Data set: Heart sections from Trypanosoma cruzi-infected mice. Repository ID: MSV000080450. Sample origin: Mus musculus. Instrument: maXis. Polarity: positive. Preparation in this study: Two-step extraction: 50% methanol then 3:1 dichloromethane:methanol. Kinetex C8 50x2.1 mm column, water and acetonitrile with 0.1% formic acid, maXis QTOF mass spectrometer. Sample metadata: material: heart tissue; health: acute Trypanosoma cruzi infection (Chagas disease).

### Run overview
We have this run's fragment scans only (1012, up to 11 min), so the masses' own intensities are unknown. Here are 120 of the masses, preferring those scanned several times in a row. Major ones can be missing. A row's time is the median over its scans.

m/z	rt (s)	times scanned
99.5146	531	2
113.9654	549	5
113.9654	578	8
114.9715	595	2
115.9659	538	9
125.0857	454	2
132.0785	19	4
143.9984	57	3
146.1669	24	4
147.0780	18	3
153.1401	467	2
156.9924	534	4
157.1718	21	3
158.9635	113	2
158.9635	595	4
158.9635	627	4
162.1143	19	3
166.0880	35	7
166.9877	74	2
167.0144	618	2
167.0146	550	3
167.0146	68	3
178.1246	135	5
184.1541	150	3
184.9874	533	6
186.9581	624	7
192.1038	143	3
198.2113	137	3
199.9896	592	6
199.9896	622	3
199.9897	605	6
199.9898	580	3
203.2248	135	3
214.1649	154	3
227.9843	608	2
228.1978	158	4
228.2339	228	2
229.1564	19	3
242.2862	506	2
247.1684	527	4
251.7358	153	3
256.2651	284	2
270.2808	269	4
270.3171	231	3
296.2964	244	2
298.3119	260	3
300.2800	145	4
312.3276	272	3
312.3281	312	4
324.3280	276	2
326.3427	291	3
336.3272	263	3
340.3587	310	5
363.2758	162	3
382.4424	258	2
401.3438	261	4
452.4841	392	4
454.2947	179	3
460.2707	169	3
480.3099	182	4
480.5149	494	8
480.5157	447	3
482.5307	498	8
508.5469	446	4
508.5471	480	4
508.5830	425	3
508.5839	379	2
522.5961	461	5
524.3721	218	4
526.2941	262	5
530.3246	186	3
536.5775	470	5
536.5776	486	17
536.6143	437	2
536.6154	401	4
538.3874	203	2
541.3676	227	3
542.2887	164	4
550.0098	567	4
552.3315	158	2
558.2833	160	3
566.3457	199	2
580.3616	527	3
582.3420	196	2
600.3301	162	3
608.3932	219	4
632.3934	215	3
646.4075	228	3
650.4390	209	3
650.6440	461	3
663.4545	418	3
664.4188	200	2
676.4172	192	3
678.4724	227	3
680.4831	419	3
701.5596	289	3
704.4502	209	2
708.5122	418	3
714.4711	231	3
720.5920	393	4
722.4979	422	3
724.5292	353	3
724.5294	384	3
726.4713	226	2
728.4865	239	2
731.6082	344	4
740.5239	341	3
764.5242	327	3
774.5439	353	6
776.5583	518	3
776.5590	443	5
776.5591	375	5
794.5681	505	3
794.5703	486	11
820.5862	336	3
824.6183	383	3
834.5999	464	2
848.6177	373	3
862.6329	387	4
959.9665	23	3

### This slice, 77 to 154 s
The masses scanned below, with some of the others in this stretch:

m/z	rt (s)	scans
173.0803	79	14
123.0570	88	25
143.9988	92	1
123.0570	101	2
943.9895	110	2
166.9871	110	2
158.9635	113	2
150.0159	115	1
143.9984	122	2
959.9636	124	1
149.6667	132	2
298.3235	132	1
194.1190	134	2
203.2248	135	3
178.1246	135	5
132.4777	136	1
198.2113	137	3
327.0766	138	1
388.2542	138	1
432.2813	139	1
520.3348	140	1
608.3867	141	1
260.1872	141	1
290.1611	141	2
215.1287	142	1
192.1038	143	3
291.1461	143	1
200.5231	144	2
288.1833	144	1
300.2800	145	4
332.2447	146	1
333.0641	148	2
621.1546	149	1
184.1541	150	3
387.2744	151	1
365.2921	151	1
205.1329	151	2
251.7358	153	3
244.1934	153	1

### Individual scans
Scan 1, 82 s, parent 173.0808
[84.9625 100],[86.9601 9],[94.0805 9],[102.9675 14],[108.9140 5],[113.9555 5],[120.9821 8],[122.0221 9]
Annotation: Ion formula probably C8H13O4+. This scan alone may not settle the call. Some main peaks are unassigned, so the spectrum may be mixed.

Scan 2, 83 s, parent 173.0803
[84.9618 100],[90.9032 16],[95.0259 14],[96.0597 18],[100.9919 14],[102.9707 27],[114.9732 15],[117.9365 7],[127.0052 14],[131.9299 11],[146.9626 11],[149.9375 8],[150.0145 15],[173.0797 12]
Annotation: Ion formula probably C8H13O4+. This scan alone may not settle the call. Some main peaks are unassigned, so the spectrum may be mixed.

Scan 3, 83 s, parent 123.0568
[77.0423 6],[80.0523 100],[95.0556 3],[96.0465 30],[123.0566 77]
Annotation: Ion formula probably C6H7N2O+. This scan alone may not settle the call. Some main peaks are unassigned, so the spectrum may be mixed.

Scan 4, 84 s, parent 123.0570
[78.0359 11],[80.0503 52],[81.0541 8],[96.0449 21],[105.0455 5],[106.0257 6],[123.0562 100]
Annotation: Losses from the precursor: H2O to 105.0455, HCN to 96.0449, HNCO to 80.0503, CH3NO to 78.0359. Small ions: 80.0503 C5H6N+. No formula scored well. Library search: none.

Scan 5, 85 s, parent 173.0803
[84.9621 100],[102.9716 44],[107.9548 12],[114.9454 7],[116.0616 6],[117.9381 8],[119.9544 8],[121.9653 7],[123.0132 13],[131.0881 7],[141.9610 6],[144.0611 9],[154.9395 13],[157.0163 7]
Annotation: Ion formula probably C8H13O4+. This scan alone may not settle the call. Some main peaks are unassigned, so the spectrum may be mixed.

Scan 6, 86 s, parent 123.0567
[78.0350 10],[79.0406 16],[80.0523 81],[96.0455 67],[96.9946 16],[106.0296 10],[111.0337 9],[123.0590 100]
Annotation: Losses from the precursor: NH3 to 106.0296, HCN to 96.0455, CH3NO to 78.0350. No formula scored well. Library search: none.

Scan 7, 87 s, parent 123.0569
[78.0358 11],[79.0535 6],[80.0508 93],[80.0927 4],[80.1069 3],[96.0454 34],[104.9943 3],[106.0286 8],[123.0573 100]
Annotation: Losses from the precursor: HCN to 96.0454, HNCO to 80.0508, CH3NO to 78.0358. Small ions: 80.0508 C5H6N+. No formula scored well. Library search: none.

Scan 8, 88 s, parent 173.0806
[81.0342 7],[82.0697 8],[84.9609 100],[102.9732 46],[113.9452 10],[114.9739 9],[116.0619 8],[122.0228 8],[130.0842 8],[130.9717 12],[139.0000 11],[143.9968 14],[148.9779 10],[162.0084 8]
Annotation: Ion formula probably C8H13O4+. This scan alone may not settle the call. Some main peaks are unassigned, so the spectrum may be mixed.

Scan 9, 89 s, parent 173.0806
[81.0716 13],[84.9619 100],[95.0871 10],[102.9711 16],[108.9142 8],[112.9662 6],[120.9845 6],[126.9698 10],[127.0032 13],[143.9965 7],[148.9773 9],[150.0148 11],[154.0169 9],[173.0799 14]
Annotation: Reads as inorganic or metal-containing ion. (p = 0.80)

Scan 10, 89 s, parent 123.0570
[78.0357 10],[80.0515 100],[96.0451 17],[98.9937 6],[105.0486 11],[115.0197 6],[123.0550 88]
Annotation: Losses from the precursor: HCN to 96.0451, HNCO to 80.0515, CH3NO to 78.0357. No formula scored well. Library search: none.

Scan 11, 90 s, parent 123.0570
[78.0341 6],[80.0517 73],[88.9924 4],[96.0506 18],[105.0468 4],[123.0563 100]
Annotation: Losses from the precursor: HNCO to 80.0517. Small ions: 78.0341 C5H4N+. No formula scored well. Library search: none.

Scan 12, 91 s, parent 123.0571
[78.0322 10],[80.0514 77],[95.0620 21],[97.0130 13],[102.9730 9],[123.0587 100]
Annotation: Losses from the precursor: CO to 95.0620, HNCO to 80.0514. Small ions: 95.0620 C5H7N2+. No formula scored well. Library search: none.

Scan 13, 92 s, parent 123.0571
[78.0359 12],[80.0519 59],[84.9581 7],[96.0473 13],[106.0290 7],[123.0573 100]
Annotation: Losses from the precursor: HCN to 96.0473, HNCO to 80.0519, CH3NO to 78.0359. No formula scored well. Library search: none.

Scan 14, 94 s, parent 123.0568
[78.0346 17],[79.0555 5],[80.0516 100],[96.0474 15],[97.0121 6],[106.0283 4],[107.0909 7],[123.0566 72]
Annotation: Losses from the precursor: HNCO to 80.0516, CH3NO to 78.0346. Small ions: 79.0555 C6H7+, 78.0346 C5H4N+. No formula scored well. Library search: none.

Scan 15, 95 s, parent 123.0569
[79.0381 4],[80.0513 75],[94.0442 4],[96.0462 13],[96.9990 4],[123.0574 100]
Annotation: Losses from the precursor: HCN to 96.0462, HNCO to 80.0513. No formula scored well. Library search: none.

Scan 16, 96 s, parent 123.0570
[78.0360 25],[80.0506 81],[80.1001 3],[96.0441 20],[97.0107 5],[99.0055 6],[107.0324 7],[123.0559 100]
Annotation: Losses from the precursor: HNCO to 80.0506, CH3NO to 78.0360. Small ions: 80.0506 C5H6N+. No formula scored well. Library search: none.

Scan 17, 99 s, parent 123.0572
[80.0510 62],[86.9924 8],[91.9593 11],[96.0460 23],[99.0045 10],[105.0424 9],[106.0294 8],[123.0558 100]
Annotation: Losses from the precursor: HCN to 96.0460, HNCO to 80.0510. Small ions: 96.0460 C5H6NO+, 80.0510 C5H6N+. No formula scored well. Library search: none.

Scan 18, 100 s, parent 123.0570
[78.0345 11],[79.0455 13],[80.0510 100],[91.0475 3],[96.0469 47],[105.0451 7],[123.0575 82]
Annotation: Losses from the precursor: HCN to 96.0469, HNCO to 80.0510, CH3NO to 78.0345. Small ions: 80.0510 C5H6N+, 78.0345 C5H4N+. No formula scored well. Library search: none.

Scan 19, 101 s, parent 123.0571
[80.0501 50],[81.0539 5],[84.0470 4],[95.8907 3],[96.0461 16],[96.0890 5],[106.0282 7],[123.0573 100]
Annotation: Losses from the precursor: HCN to 96.0461, HNCO to 80.0501. Small ions: 96.0461 C5H6NO+, 80.0501 C5H6N+. No formula scored well. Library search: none.

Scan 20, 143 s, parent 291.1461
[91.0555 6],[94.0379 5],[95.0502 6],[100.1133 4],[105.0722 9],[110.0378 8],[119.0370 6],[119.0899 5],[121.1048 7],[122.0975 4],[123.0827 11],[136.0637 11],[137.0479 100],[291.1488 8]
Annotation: Ion C14H19N4O3+, likely [M+H]+ of C14H18N4O3; structure open. This scan alone may not settle the call. (p = 0.73).
Peak assignments: 91.0555 C7H7+; 95.0502 C6H7O+; 100.1133 C6H14N+; 122.0975 C8H12N+; 291.1488 precursor

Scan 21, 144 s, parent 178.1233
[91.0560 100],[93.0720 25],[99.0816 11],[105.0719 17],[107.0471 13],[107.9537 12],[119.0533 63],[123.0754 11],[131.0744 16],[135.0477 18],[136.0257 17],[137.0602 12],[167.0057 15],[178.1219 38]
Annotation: Ion C11H16NO+, likely [M+H]+ of C11H15NO; structure open. Some main peaks are unassigned, so the spectrum may be mixed.

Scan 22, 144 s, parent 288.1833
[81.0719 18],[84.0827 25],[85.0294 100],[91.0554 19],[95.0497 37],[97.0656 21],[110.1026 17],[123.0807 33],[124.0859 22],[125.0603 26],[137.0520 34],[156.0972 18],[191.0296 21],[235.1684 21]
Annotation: Ion formula probably C14H26NO5+. The call may need more than this one scan. Some main peaks are unassigned, so the spectrum may be mixed.

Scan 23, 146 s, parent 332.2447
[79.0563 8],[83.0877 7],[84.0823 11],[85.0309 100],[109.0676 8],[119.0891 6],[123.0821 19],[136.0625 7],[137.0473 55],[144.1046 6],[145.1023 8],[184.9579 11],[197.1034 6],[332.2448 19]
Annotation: Ion formula probably C17H34NO5+.

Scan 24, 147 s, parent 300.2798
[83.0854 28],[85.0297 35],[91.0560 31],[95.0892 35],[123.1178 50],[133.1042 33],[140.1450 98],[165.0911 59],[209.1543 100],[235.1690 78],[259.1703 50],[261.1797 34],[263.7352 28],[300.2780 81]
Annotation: Small ions: 85.0297 C4H5O2+, 83.0854 C6H11+. No formula scored well. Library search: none.

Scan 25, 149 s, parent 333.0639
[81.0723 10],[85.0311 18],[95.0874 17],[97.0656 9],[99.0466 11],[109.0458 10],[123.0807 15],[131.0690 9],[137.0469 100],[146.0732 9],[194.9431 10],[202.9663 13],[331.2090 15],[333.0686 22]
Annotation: [M+Na]+ of C12H14N4O4S, probably Sulfadimethoxine, COc1cc(NS(=O)(=O)c2ccc(N)cc2)nc(OC)n1. (p = 0.74). Likely class: Benzene and substituted derivatives. Another ion of the same compound would help confirm this.
Peak assignments: 97.0656 C6H9O+; 123.0807 C8H11O+; 137.0469 C5H5N4O+

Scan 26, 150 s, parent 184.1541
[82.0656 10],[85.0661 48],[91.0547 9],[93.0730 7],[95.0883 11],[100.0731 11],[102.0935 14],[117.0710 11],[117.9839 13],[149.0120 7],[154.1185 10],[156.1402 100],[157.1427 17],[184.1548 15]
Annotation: No formula scored well. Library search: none.

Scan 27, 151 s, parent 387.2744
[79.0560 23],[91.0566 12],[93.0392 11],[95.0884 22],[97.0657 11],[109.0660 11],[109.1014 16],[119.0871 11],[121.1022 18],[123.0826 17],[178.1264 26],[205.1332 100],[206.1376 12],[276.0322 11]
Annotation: Ion formula C20H36N4NaO2+; adduct and structure open. This scan alone may not settle the call. (p = 0.92).
Peak assignments: 79.0560 C6H7+; 97.0657 C6H9O+; 109.0660 C7H9O+; 109.1014 C8H13+; 119.0871 C9H11+; 121.1022 C9H13+

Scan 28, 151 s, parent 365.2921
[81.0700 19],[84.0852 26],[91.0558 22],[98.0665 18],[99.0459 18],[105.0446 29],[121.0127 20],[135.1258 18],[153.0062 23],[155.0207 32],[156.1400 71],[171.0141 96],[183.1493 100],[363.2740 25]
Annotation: Ion formula probably C20H37N4O2+. This scan alone may not settle the call. Some main peaks are unassigned, so the spectrum may be mixed.

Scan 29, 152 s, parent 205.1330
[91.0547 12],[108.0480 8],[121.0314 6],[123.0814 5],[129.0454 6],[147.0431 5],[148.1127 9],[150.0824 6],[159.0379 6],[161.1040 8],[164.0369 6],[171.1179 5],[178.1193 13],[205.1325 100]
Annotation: Ion formula probably C12H17N2O+. This scan alone may not settle the call.

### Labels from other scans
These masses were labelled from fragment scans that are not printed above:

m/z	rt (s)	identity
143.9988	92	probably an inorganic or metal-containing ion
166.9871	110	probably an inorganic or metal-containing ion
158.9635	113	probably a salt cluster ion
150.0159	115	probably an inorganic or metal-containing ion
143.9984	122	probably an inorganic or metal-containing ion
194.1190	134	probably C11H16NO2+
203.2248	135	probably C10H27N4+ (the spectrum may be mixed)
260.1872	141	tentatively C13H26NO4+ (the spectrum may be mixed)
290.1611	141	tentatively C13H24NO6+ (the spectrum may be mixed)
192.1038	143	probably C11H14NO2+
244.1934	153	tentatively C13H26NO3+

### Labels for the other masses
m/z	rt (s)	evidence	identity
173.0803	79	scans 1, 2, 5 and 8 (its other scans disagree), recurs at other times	tentatively C8H13O4+ (the spectrum may be mixed) (perhaps background, or a peak's tail)
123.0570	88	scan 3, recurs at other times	tentatively C6H7N2O+ (the spectrum may be mixed) (perhaps background, or a peak's tail)
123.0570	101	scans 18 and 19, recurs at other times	unknown (perhaps background, or a peak's tail)
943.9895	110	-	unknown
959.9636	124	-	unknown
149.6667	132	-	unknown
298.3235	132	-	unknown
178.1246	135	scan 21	probably C11H15NO [M+H]+ (the spectrum may be mixed)
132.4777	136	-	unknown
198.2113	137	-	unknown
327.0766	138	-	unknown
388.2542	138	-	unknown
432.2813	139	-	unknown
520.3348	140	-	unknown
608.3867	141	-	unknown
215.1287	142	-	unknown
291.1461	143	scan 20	probably C14H18N4O3 [M+H]+
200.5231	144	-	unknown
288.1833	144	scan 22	tentatively C14H26NO5+ (the spectrum may be mixed)
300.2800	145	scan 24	unknown
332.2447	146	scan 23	tentatively C17H34NO5+
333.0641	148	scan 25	likely Sulfadimethoxine, C12H14N4O4S [M+Na]+, often an added standard
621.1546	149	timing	probably [2M+H]+ of the molecule that gives 333.0641 (likely Sulfadimethoxine), often an added standard
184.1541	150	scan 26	unknown
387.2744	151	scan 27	probably C20H36N4NaO2+
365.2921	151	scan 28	tentatively C20H37N4O2+ (the spectrum may be mixed)
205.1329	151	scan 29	tentatively C12H17N2O+
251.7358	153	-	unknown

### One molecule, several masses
- At 148 s, 2 masses probably come from one molecule, likely Sulfadimethoxine (C12H14N4O4S), often an added standard: 333.0641 [M+Na]+ and 621.1546 [2M+H]+.